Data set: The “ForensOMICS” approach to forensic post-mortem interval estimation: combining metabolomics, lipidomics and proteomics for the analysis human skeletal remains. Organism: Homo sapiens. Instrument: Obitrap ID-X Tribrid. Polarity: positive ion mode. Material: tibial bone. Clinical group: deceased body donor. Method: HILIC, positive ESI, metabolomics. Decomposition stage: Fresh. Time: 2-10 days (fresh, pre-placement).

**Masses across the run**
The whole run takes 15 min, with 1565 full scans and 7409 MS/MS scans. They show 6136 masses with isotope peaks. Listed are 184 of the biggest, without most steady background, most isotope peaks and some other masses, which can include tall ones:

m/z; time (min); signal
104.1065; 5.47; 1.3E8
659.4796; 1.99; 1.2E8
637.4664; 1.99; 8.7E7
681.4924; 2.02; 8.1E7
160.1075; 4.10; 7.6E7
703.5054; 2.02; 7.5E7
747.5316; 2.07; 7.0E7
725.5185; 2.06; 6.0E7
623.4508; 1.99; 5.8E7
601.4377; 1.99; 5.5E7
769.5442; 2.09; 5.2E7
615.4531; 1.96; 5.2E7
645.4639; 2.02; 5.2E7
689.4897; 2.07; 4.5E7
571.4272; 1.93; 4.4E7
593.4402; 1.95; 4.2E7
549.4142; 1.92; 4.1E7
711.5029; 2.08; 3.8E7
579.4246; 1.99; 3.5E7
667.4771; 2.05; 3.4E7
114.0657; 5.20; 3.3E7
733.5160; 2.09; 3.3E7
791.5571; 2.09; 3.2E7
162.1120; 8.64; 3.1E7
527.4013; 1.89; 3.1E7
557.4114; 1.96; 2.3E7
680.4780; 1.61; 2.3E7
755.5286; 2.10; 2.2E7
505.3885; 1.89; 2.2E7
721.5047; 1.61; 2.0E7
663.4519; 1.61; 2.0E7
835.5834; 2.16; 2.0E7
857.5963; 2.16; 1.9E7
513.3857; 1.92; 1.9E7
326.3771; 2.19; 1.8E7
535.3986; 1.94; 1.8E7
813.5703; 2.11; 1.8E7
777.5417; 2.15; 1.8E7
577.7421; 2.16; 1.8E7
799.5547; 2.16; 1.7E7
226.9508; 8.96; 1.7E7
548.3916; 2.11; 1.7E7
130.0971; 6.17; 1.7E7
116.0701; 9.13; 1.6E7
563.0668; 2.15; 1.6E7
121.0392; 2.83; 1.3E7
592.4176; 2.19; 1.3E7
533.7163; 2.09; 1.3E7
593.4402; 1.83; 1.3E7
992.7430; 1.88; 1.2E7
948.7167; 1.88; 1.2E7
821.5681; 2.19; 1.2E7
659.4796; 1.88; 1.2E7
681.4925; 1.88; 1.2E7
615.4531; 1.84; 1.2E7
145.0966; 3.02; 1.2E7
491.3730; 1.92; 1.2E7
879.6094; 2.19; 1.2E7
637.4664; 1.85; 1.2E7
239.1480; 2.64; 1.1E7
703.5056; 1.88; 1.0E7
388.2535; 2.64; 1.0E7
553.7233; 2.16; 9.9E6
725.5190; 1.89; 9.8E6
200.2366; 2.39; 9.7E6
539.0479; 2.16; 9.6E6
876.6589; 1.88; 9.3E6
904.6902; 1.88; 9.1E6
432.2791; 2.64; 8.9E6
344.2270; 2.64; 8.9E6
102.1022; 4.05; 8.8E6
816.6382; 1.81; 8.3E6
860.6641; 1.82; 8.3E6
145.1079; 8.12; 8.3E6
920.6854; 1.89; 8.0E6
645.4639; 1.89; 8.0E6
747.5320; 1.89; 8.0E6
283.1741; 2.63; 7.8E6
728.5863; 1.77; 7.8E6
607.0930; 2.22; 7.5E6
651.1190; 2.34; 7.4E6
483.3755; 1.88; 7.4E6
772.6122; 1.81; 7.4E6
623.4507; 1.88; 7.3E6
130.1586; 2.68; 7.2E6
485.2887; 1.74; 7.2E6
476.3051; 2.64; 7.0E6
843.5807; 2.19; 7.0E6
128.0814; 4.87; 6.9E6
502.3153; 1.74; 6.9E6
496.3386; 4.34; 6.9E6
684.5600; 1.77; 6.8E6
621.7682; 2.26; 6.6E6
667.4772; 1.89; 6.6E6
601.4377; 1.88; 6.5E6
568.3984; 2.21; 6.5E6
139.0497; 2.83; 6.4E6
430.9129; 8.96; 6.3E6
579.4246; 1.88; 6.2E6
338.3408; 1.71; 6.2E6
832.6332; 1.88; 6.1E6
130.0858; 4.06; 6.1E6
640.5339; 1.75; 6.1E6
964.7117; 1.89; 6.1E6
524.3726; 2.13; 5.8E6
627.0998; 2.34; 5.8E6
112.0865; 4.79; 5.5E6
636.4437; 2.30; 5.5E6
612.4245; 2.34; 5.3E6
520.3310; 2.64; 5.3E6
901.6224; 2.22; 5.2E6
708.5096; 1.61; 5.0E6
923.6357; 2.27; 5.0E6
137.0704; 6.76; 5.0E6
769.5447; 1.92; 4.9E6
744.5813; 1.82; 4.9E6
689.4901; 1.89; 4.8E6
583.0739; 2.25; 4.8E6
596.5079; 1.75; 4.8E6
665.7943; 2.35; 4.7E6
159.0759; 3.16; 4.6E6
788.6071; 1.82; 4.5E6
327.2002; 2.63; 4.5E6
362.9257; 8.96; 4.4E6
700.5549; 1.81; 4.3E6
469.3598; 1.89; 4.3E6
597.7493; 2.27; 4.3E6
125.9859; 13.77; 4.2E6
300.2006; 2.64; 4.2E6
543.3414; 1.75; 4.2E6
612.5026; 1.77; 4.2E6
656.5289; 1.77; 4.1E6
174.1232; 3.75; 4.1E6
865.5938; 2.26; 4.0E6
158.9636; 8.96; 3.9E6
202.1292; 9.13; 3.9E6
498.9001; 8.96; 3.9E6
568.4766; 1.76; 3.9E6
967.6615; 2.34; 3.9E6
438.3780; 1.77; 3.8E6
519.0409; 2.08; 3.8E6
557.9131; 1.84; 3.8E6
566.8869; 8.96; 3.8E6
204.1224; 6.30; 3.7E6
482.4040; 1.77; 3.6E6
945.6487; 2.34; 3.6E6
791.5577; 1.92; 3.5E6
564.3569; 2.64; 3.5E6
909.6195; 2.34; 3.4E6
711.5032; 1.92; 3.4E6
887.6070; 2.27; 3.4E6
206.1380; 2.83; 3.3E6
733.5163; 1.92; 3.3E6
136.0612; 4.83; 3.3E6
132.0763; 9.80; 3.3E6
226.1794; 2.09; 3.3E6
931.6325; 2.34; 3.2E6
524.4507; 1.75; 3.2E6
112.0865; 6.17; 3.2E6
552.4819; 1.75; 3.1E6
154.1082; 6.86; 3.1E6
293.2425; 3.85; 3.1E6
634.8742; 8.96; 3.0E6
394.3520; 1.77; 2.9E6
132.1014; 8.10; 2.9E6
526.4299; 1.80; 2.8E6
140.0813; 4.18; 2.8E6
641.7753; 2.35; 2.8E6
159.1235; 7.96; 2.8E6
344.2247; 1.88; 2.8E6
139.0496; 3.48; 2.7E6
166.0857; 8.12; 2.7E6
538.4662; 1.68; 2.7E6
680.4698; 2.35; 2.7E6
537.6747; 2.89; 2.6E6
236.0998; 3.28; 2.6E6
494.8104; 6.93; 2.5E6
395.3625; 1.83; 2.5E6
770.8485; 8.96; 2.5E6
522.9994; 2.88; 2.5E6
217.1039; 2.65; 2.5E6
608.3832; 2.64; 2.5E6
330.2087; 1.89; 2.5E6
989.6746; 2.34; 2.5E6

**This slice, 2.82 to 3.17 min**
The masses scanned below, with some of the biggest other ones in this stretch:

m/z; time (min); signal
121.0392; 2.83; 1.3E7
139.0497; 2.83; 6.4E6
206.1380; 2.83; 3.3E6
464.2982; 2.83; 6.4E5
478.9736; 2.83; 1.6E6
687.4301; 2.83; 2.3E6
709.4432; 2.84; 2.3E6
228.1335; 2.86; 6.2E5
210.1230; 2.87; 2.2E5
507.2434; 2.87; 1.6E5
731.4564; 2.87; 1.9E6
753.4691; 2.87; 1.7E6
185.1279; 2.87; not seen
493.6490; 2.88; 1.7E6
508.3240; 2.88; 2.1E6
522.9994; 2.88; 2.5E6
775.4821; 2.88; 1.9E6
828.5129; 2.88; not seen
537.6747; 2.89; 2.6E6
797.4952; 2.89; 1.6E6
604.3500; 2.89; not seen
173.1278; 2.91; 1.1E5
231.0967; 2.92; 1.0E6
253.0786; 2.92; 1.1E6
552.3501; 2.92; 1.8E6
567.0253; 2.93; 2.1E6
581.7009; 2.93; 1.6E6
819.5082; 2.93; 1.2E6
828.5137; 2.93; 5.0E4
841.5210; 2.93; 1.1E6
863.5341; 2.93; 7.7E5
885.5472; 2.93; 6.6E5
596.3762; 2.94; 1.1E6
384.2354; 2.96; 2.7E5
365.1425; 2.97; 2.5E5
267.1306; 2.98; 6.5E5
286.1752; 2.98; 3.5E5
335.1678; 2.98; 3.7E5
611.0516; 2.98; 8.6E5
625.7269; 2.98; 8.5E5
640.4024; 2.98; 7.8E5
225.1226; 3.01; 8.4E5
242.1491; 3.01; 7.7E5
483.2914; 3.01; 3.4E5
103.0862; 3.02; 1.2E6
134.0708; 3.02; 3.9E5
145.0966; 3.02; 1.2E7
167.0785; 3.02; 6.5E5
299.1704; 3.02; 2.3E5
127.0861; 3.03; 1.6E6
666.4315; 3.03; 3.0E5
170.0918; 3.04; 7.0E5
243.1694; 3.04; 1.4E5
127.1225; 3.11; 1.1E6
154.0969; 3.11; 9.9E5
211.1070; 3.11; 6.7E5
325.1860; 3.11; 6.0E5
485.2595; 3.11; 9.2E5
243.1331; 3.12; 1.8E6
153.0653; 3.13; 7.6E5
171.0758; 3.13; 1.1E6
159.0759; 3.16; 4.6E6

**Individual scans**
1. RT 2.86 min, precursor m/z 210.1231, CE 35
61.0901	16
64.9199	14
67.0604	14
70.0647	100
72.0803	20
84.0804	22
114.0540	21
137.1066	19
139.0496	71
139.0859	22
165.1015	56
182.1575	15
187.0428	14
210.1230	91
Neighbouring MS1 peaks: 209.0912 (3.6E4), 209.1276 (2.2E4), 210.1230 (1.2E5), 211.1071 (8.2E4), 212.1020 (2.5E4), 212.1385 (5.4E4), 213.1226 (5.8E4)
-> Ion C10H16N3O2+, likely [M+H]+ of C10H15N3O2; structure open. Confidence 0.70.
Fragment ions: 210.1230 = C10H16N3O2+ precursor | 165.1015 = C9H13N2O+ | 139.0859 = C7H11N2O+ | 139.0496 = C6H7N2O2+ | 137.1066 = C8H13N2+ | 114.0540 = C5H8NO2+ | 84.0804 = C5H10N+ | 72.0803 = C4H10N+ | 70.0647 = C4H8N+

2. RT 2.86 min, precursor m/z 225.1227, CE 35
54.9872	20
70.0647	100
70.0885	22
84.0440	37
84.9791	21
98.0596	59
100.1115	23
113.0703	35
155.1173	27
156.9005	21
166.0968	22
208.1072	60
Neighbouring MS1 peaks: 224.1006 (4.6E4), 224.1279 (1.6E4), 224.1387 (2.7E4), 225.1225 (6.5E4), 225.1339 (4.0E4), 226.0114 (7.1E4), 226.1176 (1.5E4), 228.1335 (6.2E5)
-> Best ion formula, uncertain: C11H17N2O3+. Confidence 0.79.
Fragment ions: 155.1173 = C8H15N2O+ | 113.0703 = C5H9N2O+ | 100.1115 = C6H14N+ | 98.0596 = C5H8NO+ | 84.0440 = C4H6NO+ | 70.0647 = C4H8N+

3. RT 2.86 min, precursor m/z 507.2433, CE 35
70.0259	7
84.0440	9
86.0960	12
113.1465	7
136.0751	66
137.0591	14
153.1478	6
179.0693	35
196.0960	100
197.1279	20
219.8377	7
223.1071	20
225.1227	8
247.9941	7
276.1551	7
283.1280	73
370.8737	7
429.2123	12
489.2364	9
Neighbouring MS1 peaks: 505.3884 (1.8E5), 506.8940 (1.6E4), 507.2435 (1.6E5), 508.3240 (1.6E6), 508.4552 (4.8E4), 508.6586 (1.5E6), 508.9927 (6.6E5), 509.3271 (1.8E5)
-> Ion C24H35N4O8+, likely [M+H]+ of C24H34N4O8; structure open. Confidence 0.96. Likely class: Polypeptides.
Fragment ions: 283.1280 = C13H19N2O5+ | 225.1227 = C11H17N2O3+ | 223.1071 = C11H15N2O3+ | 197.1279 = C10H17N2O2+ | 196.0960 = C10H14NO3+ | 179.0693 = C10H11O3+ | 137.0591 = C8H9O2+ | 136.0751 = C8H10NO+ | 86.0960 = C5H12N+ | 84.0440 = C4H6NO+
Ranked candidates for C24H34N4O8 [M+H]+: 7% COC(=O)C(Cc1ccc(O)cc1)NC(=O)C(CO)NC(=O)C(CC(C)C)NC(=O)C1CCC(=O)N1 (in silico) | 4% CCC(C)C(NC(=O)C1CCC(=O)N1)C(=O)NC(CO)C(=O)NC(Cc1ccc(O)cc1)C(=O)OC (in silico) | 89% something else

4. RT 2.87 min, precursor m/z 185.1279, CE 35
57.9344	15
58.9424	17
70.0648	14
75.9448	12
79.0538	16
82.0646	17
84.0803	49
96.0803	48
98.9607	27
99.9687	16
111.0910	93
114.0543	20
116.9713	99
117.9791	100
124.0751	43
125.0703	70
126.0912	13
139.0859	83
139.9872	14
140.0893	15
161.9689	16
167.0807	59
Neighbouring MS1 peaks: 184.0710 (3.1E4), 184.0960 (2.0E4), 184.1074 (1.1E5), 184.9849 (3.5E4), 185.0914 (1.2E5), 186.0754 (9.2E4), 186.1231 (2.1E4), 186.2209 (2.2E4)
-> Ion C9H17N2O2+, likely [M+H]+ of C9H16N2O2; structure open. This scan alone may not settle the call. Confidence 0.76.
Fragment ions: 139.0859 = C7H11N2O+ | 126.0912 = C7H12NO+ | 125.0703 = C6H9N2O+ | 124.0751 = C7H10NO+ | 114.0543 = C5H8NO2+ | 111.0910 = C6H11N2+ | 96.0803 = C6H10N+ | 84.0803 = C5H10N+ | 82.0646 = C5H8N+ | 79.0538 = C6H7+ | 70.0648 = C4H8N+
Ranked candidates for C9H16N2O2 [M+H]+: 25% N-[3-(2-oxopyrrolidin-1-yl)propyl]acetamide, CC(=O)NCCCN1CCCC1=O | 75% something else

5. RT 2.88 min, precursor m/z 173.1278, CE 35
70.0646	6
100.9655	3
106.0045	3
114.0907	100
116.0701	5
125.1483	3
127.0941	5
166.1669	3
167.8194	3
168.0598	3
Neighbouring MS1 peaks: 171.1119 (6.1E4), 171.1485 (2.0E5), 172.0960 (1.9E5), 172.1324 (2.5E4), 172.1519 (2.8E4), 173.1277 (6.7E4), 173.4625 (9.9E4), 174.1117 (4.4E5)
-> Ion C8H17N2O2+, likely [M+H]+ of C8H16N2O2; structure open. Confidence 0.93.
Fragment ions: 116.0701 = C5H10NO2+ | 114.0907 = C6H12NO+ | 70.0646 = C4H8N+

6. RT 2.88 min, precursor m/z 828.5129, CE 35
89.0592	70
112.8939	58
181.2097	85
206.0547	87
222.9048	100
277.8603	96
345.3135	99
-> Best ion formula, uncertain: C36H78NO19+. This scan alone may not settle the call. Some main peaks are unassigned, so the spectrum may be mixed.

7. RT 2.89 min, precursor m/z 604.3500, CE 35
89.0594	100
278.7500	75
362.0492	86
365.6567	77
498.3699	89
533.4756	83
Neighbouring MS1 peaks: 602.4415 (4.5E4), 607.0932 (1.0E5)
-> Best ion formula, uncertain: C26H54NO14+. This scan alone may not settle the call. Some main peaks are unassigned, so the spectrum may be mixed.

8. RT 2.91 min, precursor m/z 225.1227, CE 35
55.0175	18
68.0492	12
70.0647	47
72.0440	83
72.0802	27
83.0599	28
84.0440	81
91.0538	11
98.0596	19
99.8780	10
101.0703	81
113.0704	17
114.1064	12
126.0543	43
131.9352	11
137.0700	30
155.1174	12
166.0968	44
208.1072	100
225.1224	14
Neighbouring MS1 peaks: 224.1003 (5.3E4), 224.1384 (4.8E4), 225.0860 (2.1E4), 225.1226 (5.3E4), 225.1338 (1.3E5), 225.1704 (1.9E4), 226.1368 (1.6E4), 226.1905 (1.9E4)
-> Best ion formula, uncertain: C11H17N2O3+. Confidence 0.64. The spectrum may be mixed.
Fragment ions: 225.1224 = C11H17N2O3+ precursor | 155.1174 = C8H15N2O+ | 137.0700 = C7H9N2O+ | 126.0543 = C6H8NO2+ | 113.0704 = C5H9N2O+ | 101.0703 = C4H9N2O+ | 98.0596 = C5H8NO+ | 91.0538 = C7H7+ | 84.0440 = C4H6NO+ | 83.0599 = C4H7N2+ | 72.0802 = C4H10N+ | 72.0440 = C3H6NO+ | 70.0647 = C4H8N+ | 68.0492 = C4H6N+ | 55.0175 = C3H3O+

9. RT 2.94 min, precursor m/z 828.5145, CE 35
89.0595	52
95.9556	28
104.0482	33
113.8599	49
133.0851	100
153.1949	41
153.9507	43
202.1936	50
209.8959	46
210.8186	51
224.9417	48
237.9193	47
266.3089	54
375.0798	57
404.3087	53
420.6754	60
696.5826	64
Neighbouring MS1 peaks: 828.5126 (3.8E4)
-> Best ion formula, uncertain: C36H78NO19+. This scan alone may not settle the call. Some main peaks are unassigned, so the spectrum may be mixed.

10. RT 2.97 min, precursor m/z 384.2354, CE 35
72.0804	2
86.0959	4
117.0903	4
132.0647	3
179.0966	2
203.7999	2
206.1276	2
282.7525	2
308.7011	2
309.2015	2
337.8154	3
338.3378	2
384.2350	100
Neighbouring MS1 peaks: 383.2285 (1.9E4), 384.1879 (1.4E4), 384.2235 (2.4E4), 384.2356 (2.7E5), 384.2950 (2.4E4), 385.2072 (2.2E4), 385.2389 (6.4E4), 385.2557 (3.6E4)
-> Ion C18H35NNaO6+, likely [M+Na]+ of C18H35NO6; structure open. Confidence 0.92. Likely class: Carboxylic acids and derivatives. Another ion of the same compound would help confirm this.
Fragment ions: 384.2350 = C18H35NNaO6+ precursor | 309.2015 = C16H30NaO4+ | 132.0647 = C5H10NO3+ | 117.0903 = C6H13O2+ | 86.0959 = C5H12N+ | 72.0804 = C4H10N+

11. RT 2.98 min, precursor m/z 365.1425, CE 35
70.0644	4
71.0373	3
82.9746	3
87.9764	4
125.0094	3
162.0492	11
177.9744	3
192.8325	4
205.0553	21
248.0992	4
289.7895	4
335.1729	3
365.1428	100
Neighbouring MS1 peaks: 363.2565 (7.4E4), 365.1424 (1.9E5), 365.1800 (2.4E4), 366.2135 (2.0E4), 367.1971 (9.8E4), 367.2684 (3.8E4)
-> Ion C14H22N4NaO6+, likely [M+Na]+ of C14H22N4O6; structure open. Another ion of the same compound would help confirm this. Confidence 0.85.
Fragment ions: 365.1428 = C14H22N4NaO6+ precursor | 248.0992 = C10H15N3NaO3+ | 205.0553 = C5H9N4O5+ | 162.0492 = C4H8N3O4+ | 70.0644 = C4H8N+

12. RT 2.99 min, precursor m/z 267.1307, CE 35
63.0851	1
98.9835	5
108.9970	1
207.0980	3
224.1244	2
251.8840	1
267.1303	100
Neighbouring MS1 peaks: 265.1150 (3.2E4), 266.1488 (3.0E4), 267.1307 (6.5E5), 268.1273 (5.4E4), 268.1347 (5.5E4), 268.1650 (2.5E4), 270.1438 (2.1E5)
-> Best ion formula, uncertain: C11H20N2NaO4+. Confidence 0.67.
Fragment ions: 267.1303 = C11H20N2NaO4+ precursor | 224.1244 = C10H19NNaO3+ | 207.0980 = C10H16NaO3+
Ranked candidates for C11H20N2O4 [M+Na]+: 10% 10-(carbamoylamino)-10-oxodecanoic acid, NC(=O)NC(=O)CCCCCCCCC(=O)O | 90% something else

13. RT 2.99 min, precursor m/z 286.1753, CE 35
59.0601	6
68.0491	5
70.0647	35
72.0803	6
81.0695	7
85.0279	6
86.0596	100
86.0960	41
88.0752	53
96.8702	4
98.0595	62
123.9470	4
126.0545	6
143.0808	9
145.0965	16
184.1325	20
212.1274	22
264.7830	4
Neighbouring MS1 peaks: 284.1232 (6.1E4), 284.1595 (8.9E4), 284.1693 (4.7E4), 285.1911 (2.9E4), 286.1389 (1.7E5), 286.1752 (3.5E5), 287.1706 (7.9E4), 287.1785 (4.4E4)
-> Ion C13H24N3O4+, likely [M+H]+ of C13H23N3O4; structure open. Confidence 0.77.
Fragment ions: 212.1274 = C11H18NO3+ | 184.1325 = C10H18NO2+ | 145.0965 = C6H13N2O2+ | 143.0808 = C6H11N2O2+ | 126.0545 = C6H8NO2+ | 98.0595 = C5H8NO+ | 88.0752 = C4H10NO+ | 86.0960 = C5H12N+ | 86.0596 = C4H8NO+ | 85.0279 = C4H5O2+ | 81.0695 = C6H9+ | 72.0803 = C4H10N+ | 70.0647 = C4H8N+ | 68.0491 = C4H6N+ | 59.0601 = C2H7N2+

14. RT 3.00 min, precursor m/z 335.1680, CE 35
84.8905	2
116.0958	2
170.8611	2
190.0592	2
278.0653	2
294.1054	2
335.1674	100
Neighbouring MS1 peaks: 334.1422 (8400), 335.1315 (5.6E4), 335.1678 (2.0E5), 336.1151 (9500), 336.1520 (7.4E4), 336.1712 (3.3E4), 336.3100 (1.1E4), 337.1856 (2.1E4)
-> Ion formula C14H24N4NaO4+; adduct and structure open. Another ion of the same compound would help confirm this.

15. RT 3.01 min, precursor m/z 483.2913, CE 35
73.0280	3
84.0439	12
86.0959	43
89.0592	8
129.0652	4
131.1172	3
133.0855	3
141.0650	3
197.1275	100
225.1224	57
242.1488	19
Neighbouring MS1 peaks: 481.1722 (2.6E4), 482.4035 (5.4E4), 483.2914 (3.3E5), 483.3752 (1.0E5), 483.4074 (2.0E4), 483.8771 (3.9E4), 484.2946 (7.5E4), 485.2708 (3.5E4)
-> Best ion formula, uncertain: C22H39N6O6+. Confidence 0.78.
Fragment ions: 242.1488 = C11H20N3O3+ | 225.1224 = C11H17N2O3+ | 197.1275 = C10H17N2O2+ | 86.0959 = C5H12N+ | 84.0439 = C4H6NO+

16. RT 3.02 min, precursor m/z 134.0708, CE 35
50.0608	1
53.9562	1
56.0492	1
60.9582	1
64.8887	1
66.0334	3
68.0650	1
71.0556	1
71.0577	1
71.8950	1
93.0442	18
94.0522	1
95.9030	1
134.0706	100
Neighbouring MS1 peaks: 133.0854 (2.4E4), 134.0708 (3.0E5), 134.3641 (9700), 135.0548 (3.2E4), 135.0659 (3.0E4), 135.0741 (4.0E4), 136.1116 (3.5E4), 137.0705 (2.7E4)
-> Ion formula C7H8N3+; adduct and structure open. This scan alone may not settle the call. Confidence 0.95.
Fragment ions: 134.0706 = C7H8N3+ precursor | 93.0442 = C5H5N2+ | 66.0334 = C4H4N+ | 56.0492 = C3H6N+

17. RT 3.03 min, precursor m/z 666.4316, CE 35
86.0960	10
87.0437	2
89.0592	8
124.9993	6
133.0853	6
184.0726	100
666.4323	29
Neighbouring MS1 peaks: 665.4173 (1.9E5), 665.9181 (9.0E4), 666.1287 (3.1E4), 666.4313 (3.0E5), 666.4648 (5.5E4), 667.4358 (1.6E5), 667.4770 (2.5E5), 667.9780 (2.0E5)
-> Best ion formula, uncertain: C33H65NO10P+. Confidence 0.77. Likely class: Glycerophospholipids.
Fragment ions: 666.4323 = C33H65NO10P+ precursor | 184.0726 = C5H15NO4P+ | 133.0853 = C6H13O3+ | 124.9993 = C2H6O4P+ | 89.0592 = C4H9O2+ | 86.0960 = C5H12N+

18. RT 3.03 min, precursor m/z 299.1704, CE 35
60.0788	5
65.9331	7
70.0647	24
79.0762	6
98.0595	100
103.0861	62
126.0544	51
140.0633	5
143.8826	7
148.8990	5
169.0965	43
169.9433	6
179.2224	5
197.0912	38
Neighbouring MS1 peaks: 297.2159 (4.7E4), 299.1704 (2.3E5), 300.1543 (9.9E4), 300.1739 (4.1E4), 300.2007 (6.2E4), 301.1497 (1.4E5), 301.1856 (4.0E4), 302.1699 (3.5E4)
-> Ion C13H23N4O4+, likely [M+H]+ of C13H22N4O4; structure open. Confidence 0.83.
Fragment ions: 197.0912 = C9H13N2O3+ | 169.0965 = C8H13N2O2+ | 126.0544 = C6H8NO2+ | 103.0861 = C4H11N2O+ | 98.0595 = C5H8NO+ | 70.0647 = C4H8N+

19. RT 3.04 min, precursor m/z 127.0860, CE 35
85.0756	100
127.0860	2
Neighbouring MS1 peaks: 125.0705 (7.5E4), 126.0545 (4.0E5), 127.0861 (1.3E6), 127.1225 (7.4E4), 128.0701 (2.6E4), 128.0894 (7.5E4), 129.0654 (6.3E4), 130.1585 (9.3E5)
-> Ion C6H11N2O+, likely [M+H]+ of C6H10N2O; structure open. This scan alone may not settle the call. Confidence 0.80.
Fragment ions: 127.0860 = C6H11N2O+ precursor | 85.0756 = C4H9N2+

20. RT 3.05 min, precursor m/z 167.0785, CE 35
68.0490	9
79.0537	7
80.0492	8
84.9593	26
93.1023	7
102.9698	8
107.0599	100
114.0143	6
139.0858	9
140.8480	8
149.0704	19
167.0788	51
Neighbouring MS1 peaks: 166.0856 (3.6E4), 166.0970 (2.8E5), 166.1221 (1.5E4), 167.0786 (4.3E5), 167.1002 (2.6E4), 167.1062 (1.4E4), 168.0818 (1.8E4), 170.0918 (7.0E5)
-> Ion C6H12N2NaO2+, likely [M+Na]+ of C6H12N2O2; structure open. Confidence 0.91. Likely class: Carboxylic acids and derivatives. Another ion of the same compound would help confirm this.
Fragment ions: 167.0788 = C6H12N2NaO2+ precursor | 107.0599 = C6H7N2+ | 80.0492 = C5H6N+ | 79.0537 = C6H7+ | 68.0490 = C4H6N+

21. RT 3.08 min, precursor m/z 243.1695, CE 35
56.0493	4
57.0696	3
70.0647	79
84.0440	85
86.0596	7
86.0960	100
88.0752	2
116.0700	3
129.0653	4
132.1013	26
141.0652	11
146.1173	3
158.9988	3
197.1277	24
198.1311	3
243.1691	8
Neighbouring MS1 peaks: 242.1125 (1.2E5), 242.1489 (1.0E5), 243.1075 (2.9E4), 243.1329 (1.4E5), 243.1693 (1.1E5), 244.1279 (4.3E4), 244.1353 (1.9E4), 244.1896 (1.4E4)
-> Best ion formula, uncertain: C12H23N2O3+. Confidence 0.83. The spectrum may be mixed.
Fragment ions: 243.1691 = C12H23N2O3+ precursor | 197.1277 = C10H17N2O2+ | 141.0652 = C6H9N2O2+ | 132.1013 = C6H14NO2+ | 129.0653 = C5H9N2O2+ | 86.0960 = C5H12N+ | 86.0596 = C4H8NO+ | 84.0440 = C4H6NO+ | 70.0647 = C4H8N+ | 56.0493 = C3H6N+

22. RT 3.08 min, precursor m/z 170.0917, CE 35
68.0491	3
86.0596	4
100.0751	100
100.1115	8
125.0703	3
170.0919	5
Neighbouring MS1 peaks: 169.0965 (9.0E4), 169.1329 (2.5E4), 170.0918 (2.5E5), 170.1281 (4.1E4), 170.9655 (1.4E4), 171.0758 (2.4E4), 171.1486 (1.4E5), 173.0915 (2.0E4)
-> Ion C7H12N3O2+, likely [M+H]+ of C7H11N3O2; structure open. Confidence 0.95.
Fragment ions: 170.0919 = C7H12N3O2+ precursor | 100.0751 = C5H10NO+
Ranked candidates for C7H11N3O2 [M+H]+: 46% COC1CC2C(=O)N=C(N)N2C1 | 54% something else

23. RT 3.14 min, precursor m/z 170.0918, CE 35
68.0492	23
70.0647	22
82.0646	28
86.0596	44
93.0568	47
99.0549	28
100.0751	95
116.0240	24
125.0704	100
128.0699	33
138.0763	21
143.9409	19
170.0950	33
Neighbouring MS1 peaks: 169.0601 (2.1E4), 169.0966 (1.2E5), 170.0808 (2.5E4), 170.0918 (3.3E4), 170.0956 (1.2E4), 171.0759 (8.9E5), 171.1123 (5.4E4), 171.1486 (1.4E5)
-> Ion C7H12N3O2+, likely [M+H]+ of C7H11N3O2; structure open. Confidence 0.72. The spectrum may be mixed.
Fragment ions: 128.0699 = C6H10NO2+ | 125.0704 = C6H9N2O+ | 100.0751 = C5H10NO+ | 99.0549 = C4H7N2O+ | 93.0568 = C6H7N+• | 86.0596 = C4H8NO+ | 82.0646 = C5H8N+ | 70.0647 = C4H8N+ | 68.0492 = C4H6N+

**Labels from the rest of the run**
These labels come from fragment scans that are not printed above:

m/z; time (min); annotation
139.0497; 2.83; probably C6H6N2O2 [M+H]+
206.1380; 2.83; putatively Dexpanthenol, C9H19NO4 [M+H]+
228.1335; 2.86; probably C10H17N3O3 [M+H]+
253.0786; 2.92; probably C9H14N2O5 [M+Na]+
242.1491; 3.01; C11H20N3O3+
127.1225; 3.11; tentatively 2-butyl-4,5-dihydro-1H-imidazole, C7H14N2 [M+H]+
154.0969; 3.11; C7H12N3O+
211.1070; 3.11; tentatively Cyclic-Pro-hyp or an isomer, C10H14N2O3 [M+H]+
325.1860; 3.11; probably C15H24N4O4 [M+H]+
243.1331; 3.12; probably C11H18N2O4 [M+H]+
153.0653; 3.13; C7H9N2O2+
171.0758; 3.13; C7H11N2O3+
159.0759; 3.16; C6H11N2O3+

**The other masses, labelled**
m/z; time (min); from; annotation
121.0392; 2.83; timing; probably [M+H-H2O]+ of the molecule that gives 139.0497 (C6H6N2O2)
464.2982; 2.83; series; probably an ethoxylated polymer, in a series 44.026 Da apart in neutral mass
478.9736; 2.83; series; probably an ethoxylated polymer, in a series 44.026 Da apart in neutral mass
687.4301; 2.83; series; probably an ethoxylated polymer, in a series 44.026 Da apart in neutral mass
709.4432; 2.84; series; probably an ethoxylated polymer, in a series 44.026 Da apart in neutral mass
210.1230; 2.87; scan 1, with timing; probably [M+H-H2O]+ of the molecule that gives 228.1335 (C10H17N3O3)
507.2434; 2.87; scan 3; probably C24H34N4O8 [M+H]+
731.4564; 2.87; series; probably an ethoxylated polymer, in a series 44.026 Da apart in neutral mass
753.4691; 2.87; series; probably an ethoxylated polymer, in a series 44.026 Da apart in neutral mass
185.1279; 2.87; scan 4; probably C9H16N2O2 [M+H]+ (not in the survey scan, so doubtful)
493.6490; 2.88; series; probably an ethoxylated polymer, in a series 44.026 Da apart in neutral mass
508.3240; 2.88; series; probably an ethoxylated polymer, in a series 44.026 Da apart in neutral mass
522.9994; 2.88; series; probably an ethoxylated polymer, in a series 44.026 Da apart in neutral mass
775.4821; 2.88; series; probably an ethoxylated polymer, in a series 44.026 Da apart in neutral mass
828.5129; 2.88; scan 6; tentatively C36H78NO19+ (the spectrum may be mixed) (not in the survey scan, so doubtful)
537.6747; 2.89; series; probably an ethoxylated polymer, in a series 44.026 Da apart in neutral mass
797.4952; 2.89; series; probably an ethoxylated polymer, in a series 44.026 Da apart in neutral mass
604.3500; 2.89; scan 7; tentatively C26H54NO14+ (the spectrum may be mixed) (not in the survey scan, so doubtful)
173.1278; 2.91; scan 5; probably C8H16N2O2 [M+H]+
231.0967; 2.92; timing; probably [M+H]+ of the molecule that gives 253.0786 (C9H14N2O5)
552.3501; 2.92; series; probably an ethoxylated polymer, in a series 44.026 Da apart in neutral mass
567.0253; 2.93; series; probably an ethoxylated polymer, in a series 44.026 Da apart in neutral mass
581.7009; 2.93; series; probably an ethoxylated polymer, in a series 44.026 Da apart in neutral mass
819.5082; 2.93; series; probably an ethoxylated polymer, in a series 44.026 Da apart in neutral mass
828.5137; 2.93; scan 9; tentatively C36H78NO19+ (the spectrum may be mixed)
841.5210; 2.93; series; probably an ethoxylated polymer, in a series 44.026 Da apart in neutral mass
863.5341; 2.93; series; probably an ethoxylated polymer, in a series 44.026 Da apart in neutral mass
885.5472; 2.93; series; probably an ethoxylated polymer, in a series 44.026 Da apart in neutral mass
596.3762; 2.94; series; probably an ethoxylated polymer, in a series 44.026 Da apart in neutral mass
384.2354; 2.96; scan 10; probably C18H35NO6 [M+Na]+
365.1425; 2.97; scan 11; probably C14H22N4O6 [M+Na]+
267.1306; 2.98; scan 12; tentatively C11H20N2NaO4+
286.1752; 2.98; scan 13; probably C13H23N3O4 [M+H]+
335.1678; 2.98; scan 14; probably C14H24N4NaO4+
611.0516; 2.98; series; probably an ethoxylated polymer, in a series 44.026 Da apart in neutral mass
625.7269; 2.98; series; probably an ethoxylated polymer, in a series 44.026 Da apart in neutral mass
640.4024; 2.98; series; probably an ethoxylated polymer, in a series 44.026 Da apart in neutral mass
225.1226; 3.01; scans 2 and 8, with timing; probably [M+H-NH3]+ of the molecule that gives 242.1491 (C11H19N3O3)
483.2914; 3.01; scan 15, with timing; probably [2M+H]+ of the molecule that gives 242.1491 (C11H19N3O3)
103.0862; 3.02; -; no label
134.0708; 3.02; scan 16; probably C7H8N3+
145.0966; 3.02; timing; probably [M+H]+ of the molecule that gives 167.0785 (C6H12N2O2)
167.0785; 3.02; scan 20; probably C6H12N2O2 [M+Na]+
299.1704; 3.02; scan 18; probably C13H22N4O4 [M+H]+
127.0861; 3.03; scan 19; probably C6H10N2O [M+H]+
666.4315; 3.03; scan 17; tentatively C33H65NO10P+
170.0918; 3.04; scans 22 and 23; probably C7H11N3O2 [M+H]+
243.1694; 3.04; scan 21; tentatively C12H23N2O3+ (the spectrum may be mixed)
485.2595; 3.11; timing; probably [2M+H]+ of the molecule that gives 243.1331 (C11H18N2O4)

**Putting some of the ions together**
- At 2.83 min, 2 masses probably come from one molecule, C6H6N2O2: 139.0497 [M+H]+ and 121.0392 [M+H-H2O]+.
- At 2.86 min, 2 masses probably come from one molecule, C10H17N3O3: 228.1335 [M+H]+ and 210.1230 [M+H-H2O]+.
- At 2.92 min, 2 masses probably come from one molecule, C9H14N2O5: 253.0786 [M+Na]+ and 231.0967 [M+H]+.
- At 3.01 min, 3 masses probably come from one molecule, C11H19N3O3: 242.1491 [M+H]+, 483.2914 [2M+H]+ and 225.1226 [M+H-NH3]+.
- At 3.02 min, 2 masses probably come from one molecule, C6H12N2O2: 167.0785 [M+Na]+ and 145.0966 [M+H]+.
- At 3.12 min, 2 masses probably come from one molecule, C11H18N2O4: 243.1331 [M+H]+ and 485.2595 [2M+H]+.